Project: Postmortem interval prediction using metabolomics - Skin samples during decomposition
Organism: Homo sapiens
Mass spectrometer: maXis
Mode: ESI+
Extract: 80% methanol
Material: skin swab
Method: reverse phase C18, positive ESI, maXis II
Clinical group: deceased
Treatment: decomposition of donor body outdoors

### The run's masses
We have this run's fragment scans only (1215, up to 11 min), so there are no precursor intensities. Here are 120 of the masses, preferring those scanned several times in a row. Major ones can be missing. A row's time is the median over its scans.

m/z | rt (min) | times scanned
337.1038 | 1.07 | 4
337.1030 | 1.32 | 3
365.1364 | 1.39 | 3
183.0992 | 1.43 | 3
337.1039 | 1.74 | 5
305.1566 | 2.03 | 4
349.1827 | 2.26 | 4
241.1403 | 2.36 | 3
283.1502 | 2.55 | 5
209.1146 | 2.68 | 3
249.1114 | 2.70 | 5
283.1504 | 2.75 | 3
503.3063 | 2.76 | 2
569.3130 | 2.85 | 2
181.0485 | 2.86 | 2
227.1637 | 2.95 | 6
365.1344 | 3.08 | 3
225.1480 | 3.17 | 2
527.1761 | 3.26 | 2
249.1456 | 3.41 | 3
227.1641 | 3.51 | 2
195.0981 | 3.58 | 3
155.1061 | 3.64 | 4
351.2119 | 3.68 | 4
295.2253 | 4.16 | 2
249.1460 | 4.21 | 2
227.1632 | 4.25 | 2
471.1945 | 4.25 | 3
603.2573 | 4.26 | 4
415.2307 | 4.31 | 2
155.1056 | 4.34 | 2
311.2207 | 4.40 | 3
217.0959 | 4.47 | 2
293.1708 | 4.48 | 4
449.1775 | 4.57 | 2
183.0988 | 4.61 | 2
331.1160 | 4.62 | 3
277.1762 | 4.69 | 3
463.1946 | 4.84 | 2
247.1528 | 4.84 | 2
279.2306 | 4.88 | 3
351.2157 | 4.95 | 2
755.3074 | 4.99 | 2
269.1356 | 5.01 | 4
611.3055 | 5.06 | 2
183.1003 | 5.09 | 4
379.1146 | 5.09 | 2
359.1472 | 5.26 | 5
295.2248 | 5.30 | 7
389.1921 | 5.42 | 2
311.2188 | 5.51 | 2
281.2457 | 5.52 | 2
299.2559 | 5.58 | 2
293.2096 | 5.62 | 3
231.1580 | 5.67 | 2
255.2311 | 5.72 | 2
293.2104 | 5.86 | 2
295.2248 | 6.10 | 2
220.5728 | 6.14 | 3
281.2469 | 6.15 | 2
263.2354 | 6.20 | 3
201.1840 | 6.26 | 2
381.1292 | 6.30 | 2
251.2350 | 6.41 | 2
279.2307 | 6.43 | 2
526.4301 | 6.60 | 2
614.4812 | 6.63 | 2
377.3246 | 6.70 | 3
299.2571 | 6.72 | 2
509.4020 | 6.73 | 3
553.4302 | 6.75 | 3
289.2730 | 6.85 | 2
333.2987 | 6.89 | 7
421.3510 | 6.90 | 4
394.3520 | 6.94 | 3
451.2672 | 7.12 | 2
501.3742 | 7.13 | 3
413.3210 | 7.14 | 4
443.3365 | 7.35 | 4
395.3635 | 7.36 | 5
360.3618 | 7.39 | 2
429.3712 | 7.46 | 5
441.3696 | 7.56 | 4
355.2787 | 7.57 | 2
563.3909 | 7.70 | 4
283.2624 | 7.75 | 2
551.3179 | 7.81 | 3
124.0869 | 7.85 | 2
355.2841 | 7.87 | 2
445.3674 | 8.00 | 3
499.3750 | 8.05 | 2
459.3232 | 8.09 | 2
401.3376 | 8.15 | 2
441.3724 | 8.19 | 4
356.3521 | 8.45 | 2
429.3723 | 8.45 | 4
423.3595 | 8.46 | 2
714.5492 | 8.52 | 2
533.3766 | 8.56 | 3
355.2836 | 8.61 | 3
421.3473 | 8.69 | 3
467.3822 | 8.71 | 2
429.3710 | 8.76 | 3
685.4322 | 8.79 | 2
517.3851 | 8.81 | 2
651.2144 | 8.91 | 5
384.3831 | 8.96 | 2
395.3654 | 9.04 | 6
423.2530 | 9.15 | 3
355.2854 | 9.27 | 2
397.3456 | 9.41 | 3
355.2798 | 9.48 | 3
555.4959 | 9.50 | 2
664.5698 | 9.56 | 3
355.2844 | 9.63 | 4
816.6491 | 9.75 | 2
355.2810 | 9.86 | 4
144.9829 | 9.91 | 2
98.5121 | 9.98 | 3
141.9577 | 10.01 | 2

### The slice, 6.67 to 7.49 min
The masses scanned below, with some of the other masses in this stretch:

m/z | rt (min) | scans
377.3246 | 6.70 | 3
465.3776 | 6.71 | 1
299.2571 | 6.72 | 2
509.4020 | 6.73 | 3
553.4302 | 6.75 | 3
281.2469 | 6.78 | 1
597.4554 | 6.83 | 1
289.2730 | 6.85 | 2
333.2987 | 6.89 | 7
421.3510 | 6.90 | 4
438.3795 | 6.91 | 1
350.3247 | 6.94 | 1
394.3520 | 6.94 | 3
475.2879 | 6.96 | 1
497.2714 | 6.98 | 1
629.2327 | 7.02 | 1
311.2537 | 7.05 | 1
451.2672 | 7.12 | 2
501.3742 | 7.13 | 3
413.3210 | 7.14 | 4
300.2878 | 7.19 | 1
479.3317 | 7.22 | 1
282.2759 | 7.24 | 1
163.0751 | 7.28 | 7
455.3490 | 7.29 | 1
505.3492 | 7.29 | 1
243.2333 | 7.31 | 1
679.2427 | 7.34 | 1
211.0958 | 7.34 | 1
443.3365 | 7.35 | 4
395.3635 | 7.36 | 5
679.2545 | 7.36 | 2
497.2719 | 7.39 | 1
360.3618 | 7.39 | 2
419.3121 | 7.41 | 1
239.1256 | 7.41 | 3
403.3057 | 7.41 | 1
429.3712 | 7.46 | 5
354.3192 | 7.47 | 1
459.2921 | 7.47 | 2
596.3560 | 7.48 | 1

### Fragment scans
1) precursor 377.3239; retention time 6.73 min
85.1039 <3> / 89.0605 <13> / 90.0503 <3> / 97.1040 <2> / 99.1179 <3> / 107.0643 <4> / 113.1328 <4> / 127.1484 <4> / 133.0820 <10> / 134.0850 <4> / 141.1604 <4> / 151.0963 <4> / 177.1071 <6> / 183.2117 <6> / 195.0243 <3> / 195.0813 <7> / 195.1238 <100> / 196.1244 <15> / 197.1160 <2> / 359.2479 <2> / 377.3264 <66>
Likely formula C21H44O5 ([M+H]+, ion C21H45O5+). Confidence 0.92.
Candidates for C21H44O5 [M+H]+, with the chance of each: 2-[2-[2-(2-tridecoxyethoxy)ethoxy]ethoxy]ethanol, CCCCCCCCCCCCCOCCOCCOCCOCCO 43% | 2-[2-[2-[2-(11-methyldodecoxy)ethoxy]ethoxy]ethoxy]ethanol, CC(C)CCCCCCCCCCOCCOCCOCCOCCO 5% | other 52%
Assigned peaks: m/z 113.1328 C8H17+ | m/z 127.1484 C9H19+ | m/z 183.2117 C13H27+ | m/z 195.1238 C8H19O5+ | m/z 377.3264 precursor

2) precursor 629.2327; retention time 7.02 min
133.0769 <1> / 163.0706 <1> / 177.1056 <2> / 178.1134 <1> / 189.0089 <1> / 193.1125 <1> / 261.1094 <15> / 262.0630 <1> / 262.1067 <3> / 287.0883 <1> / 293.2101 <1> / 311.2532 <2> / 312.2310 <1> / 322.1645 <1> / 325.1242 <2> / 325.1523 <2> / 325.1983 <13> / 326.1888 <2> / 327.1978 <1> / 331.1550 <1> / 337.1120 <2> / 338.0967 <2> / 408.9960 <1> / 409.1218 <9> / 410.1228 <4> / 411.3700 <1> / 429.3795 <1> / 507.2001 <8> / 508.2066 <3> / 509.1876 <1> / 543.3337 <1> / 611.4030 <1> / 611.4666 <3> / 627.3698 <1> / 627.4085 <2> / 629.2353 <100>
Ion formula probably C36H37O10+. This ion alone may not settle the call. Confidence 0.71.
Assigned peaks: m/z 261.1094 C15H17O4+ | m/z 325.1242 C23H17O2+ | m/z 325.1523 C13H25O9+ | m/z 327.1978 C21H27O3+ | m/z 331.1550 C19H23O5+ | m/z 337.1120 C13H21O10+ | m/z 507.2001 C29H31O8+ | m/z 629.2353 precursor

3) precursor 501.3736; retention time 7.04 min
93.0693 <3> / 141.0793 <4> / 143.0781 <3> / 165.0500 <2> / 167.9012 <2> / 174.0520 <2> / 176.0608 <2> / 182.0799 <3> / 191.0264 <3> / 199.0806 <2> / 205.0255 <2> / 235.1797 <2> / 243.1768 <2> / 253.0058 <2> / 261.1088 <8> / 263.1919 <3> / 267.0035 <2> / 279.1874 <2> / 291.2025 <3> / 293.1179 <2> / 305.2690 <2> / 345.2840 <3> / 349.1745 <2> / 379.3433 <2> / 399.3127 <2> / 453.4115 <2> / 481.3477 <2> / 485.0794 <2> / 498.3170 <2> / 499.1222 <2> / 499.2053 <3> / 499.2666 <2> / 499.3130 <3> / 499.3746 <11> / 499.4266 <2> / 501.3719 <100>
Ion formula probably C26H54NaO7+. This ion alone may not settle the call.

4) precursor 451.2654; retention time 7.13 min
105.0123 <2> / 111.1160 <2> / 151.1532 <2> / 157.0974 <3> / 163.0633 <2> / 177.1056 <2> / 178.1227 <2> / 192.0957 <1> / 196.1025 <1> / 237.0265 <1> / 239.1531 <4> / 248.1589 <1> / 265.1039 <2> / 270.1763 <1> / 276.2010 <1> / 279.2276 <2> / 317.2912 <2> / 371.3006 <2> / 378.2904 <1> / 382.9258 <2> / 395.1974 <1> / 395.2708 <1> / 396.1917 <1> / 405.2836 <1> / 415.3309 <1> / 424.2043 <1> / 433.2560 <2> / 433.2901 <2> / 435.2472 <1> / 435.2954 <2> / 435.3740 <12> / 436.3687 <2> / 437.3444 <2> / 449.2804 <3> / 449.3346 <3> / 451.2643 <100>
Composition C23H40NaO7+; not identified further. This ion alone may not settle the call.

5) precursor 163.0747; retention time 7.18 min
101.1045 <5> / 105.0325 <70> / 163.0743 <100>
Composition C10H11O2+; not identified further. This scan alone may not settle the call. Confidence 0.98.
Candidates, with the chance of each: Allyl benzoate, C=CCOC(=O)c1ccccc1 as [M+H]+ 34% | Benzoylacetone, CC(=O)CC(=O)c1ccccc1 as [M+H]+ 10% | 3-hydroxypropyl benzoate, O=C(OCCCO)c1ccccc1 as [M+H-H2O]+ 5% | other 51%
Assigned peaks: m/z 105.0325 C7H5O+ (loss of C3H6O) | m/z 163.0743 precursor

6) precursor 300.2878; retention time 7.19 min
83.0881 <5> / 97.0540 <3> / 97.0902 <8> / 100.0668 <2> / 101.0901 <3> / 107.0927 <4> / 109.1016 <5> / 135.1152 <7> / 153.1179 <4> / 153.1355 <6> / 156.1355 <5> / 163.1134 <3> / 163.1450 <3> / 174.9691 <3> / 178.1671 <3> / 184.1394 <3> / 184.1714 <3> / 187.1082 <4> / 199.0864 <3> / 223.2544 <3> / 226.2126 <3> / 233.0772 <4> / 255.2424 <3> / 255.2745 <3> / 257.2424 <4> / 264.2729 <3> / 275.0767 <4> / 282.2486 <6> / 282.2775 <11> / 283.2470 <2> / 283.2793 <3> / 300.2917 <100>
Ion formula probably C18H38NO2+.

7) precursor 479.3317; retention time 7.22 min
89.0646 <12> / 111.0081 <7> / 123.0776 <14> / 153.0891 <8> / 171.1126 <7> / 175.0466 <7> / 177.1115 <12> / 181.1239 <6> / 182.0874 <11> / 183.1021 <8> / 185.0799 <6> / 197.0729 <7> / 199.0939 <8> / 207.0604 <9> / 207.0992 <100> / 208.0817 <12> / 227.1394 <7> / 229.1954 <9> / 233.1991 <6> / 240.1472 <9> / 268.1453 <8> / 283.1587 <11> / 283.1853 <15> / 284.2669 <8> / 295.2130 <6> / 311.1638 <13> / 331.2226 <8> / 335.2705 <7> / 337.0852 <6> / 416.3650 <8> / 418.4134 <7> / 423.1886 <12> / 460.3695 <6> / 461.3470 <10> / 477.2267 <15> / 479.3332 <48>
Likely formula C26H48O6 ([M+Na]+, ion C26H48NaO6+). This scan alone may not settle the call. Confidence 0.76.
Assigned peaks: m/z 111.0081 C5H3O3+ | m/z 123.0776 C6H12NaO+ | m/z 153.0891 C7H14NaO2+ | m/z 181.1239 C11H17O2+ | m/z 183.1021 C10H15O3+ | m/z 199.0939 C8H16NaO4+ | m/z 207.0992 C10H16NaO3+ | m/z 283.1853 C14H28NaO4+ | m/z 295.2130 C14H31O6+ | m/z 331.2226 C19H32NaO3+ | m/z 479.3332 precursor

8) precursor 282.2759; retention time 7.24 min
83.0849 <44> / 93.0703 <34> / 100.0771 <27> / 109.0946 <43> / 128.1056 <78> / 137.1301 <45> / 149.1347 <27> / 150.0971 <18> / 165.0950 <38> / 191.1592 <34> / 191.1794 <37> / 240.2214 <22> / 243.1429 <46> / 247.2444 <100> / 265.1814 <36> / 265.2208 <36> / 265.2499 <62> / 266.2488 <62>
Tentatively the lipid FA 18:1 amide (C18H35NO, [M+H]+). This scan alone may not settle the call. Confidence 0.64.
Assigned peaks: m/z 83.0849 C6H11+ | m/z 93.0703 C7H9+ | m/z 100.0771 C5H10NO+ | m/z 128.1056 C7H14NO+ | m/z 247.2444 C18H31+ (loss of H2O + NH3) | m/z 265.2499 C18H33O+ (loss of NH3) | m/z 266.2488 C17H32NO+ (loss of CH4)

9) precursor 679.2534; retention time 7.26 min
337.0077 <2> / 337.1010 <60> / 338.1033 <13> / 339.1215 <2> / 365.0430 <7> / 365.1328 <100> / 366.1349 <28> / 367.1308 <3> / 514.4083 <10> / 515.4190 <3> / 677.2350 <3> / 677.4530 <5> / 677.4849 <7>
Candidate ion formulas, none certain: C40H39O10+ 0.33.

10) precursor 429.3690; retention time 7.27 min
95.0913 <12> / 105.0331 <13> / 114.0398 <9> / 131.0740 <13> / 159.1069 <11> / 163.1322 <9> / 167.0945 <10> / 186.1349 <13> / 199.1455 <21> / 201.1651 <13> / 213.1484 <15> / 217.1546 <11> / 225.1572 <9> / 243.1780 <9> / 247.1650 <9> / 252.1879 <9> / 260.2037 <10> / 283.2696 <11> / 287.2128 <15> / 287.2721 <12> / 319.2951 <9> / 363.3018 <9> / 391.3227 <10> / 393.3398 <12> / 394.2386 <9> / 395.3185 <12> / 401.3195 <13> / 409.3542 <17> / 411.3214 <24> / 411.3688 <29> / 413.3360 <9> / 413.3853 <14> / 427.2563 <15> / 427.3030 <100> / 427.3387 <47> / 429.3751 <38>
Ion formula probably C29H49O2+. This scan alone may not settle the call. Much of the strong signal is not assigned to this ion.

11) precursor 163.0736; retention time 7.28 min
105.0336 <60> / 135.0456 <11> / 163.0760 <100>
Composition C10H11O2+; not identified further. This scan alone may not settle the call. Confidence 0.98.
Candidates for C10H10O2 [M+H]+, with the chance of each: Benzoylacetone, CC(=O)CC(=O)c1ccccc1 45% | Allyl benzoate, C=CCOC(=O)c1ccccc1 12% | other 43%
Assigned peaks: m/z 105.0336 C7H5O+ (loss of C3H6O) | m/z 135.0456 C8H7O2+ (loss of C2H4) | m/z 163.0760 precursor

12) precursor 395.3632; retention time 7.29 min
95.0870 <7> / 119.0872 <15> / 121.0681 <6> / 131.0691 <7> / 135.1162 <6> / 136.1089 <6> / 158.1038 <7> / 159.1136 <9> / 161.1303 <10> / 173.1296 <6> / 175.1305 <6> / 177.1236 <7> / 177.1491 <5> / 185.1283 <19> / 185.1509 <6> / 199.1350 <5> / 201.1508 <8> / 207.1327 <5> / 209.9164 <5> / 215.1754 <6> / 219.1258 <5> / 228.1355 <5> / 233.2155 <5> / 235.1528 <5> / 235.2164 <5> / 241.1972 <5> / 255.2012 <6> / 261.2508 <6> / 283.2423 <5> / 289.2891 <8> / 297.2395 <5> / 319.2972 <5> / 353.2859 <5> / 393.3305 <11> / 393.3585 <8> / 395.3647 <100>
Ion formula probably C29H47+. This scan alone may not settle the call.

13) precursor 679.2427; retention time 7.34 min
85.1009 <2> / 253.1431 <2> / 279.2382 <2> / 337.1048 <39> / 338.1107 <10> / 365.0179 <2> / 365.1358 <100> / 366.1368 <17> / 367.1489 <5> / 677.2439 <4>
No confident match or formula.

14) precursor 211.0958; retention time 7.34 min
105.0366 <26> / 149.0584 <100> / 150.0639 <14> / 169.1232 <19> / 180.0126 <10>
[M+H]+ of C11H14O4; best candidate, uncertain: 2-(2-Hydroxyethoxy)ethyl benzoate, O=C(OCCOCCO)c1ccccc1. Confidence 0.52.
Candidates for C11H14O4 [M+H]+, with the chance of each: 2-(2-Hydroxyethoxy)ethyl benzoate, O=C(OCCOCCO)c1ccccc1 52% | 2-hydroxyethyl 4-ethoxybenzoate, CCOc1ccc(C(=O)OCCO)cc1 (in silico) 3% | other 45%
Assigned peaks: m/z 149.0584 C9H9O2+ (loss of C2H6O2)

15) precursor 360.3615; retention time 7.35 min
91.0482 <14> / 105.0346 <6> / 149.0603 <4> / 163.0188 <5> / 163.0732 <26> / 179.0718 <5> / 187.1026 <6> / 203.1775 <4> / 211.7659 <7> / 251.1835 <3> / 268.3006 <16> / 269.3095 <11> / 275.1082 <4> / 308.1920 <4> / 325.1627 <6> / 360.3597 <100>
Ion formula probably C25H46N+.

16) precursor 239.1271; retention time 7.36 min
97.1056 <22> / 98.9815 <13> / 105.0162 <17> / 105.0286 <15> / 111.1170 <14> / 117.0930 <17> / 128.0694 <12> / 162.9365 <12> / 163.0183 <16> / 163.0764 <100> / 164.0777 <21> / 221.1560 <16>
Ion formula probably C13H19O4+.

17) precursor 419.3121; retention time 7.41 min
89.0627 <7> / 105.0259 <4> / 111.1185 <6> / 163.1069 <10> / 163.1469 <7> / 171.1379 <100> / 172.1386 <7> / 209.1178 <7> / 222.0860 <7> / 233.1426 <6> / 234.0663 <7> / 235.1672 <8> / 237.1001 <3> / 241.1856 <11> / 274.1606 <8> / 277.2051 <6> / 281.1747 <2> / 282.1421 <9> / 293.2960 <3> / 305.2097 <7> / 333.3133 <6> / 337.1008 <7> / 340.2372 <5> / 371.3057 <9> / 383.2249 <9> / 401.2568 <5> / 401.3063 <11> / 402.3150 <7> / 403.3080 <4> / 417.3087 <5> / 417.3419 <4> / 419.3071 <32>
Composition C24H44NaO4+; not identified further. This ion alone may not settle the call. Confidence 0.95.
Assigned peaks: m/z 111.1185 C8H15+ | m/z 171.1379 C10H19O2+ | m/z 209.1178 C12H17O3+ | m/z 305.2097 C17H30NaO3+ | m/z 333.3133 C21H42NaO+ (loss of C3H2O3) | m/z 401.3063 C24H42NaO3+ (loss of H2O)

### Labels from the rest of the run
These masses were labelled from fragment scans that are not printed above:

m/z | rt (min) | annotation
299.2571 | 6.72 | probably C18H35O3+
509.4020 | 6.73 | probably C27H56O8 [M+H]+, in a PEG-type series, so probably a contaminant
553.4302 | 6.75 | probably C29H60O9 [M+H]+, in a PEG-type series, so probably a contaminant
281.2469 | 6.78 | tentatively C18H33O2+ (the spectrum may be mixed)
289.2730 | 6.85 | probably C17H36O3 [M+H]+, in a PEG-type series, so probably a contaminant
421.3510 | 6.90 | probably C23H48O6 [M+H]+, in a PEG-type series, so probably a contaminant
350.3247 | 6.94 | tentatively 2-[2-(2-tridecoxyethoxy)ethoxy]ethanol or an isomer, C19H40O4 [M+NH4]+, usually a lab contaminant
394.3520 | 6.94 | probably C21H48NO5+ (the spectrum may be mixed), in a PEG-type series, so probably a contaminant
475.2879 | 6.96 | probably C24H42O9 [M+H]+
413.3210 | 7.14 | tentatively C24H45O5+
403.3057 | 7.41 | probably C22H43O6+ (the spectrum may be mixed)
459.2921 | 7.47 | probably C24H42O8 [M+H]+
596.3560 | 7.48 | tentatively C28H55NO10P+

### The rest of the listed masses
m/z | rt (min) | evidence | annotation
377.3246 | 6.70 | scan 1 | probably C21H44O5 [M+H]+, in a PEG-type series, so probably a contaminant
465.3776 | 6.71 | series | probably an ethoxylated polymer, in a series 44.026 Da apart in neutral mass
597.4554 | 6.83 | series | probably an ethoxylated polymer, in a series 44.026 Da apart in neutral mass
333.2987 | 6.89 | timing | probably [M+H]+ of the molecule that gives 350.3247 (tentatively 2-[2-(2-tridecoxyethoxy)ethoxy]ethanol or an isomer), usually a lab contaminant
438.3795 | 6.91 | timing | probably [M+NH4]+ of the molecule that gives 421.3510 (C23H48O6), in a PEG-type series, so probably a contaminant
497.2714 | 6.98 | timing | probably [M+Na]+ of the molecule that gives 475.2879 (C24H42O9)
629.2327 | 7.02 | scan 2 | tentatively C36H37O10+
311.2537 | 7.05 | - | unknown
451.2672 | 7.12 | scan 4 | probably C23H40NaO7+
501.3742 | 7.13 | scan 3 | tentatively C26H54NaO7+
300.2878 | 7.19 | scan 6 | tentatively C18H38NO2+
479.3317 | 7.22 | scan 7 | probably C26H48O6 [M+Na]+
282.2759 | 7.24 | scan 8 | tentatively FA 18:1 amide, C18H35NO [M+H]+, usually a lab contaminant
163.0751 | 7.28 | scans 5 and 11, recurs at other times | probably C10H11O2+ (perhaps background, or a peak's tail)
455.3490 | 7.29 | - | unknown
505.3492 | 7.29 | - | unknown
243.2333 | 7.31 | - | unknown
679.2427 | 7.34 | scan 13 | unknown
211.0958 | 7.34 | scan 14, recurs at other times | tentatively 2-(2-Hydroxyethoxy)ethyl benzoate, C11H14O4 [M+H]+, usually a lab contaminant (perhaps background, or a peak's tail)
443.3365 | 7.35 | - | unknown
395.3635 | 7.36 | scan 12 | tentatively C29H47+
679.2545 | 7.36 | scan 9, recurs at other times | unknown (perhaps background, or a peak's tail)
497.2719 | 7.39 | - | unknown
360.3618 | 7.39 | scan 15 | tentatively C25H46N+
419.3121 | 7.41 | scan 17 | probably C24H44NaO4+
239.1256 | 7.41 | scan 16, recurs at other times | tentatively C13H19O4+ (perhaps background, or a peak's tail)
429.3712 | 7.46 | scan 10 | tentatively C29H49O2+ (the spectrum may be mixed)
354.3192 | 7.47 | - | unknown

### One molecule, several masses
- At 6.90 min, 2 masses probably come from one molecule, C23H48O6, in a PEG-type series, so probably a contaminant: 421.3510 [M+H]+ and 438.3795 [M+NH4]+.
- At 6.94 min, 2 masses probably come from one molecule, tentatively 2-[2-(2-tridecoxyethoxy)ethoxy]ethanol or an isomer (C19H40O4), usually a lab contaminant: 350.3247 [M+NH4]+ and 333.2987 [M+H]+.
- At 6.96 min, 2 masses probably come from one molecule, C24H42O9: 475.2879 [M+H]+ and 497.2714 [M+Na]+.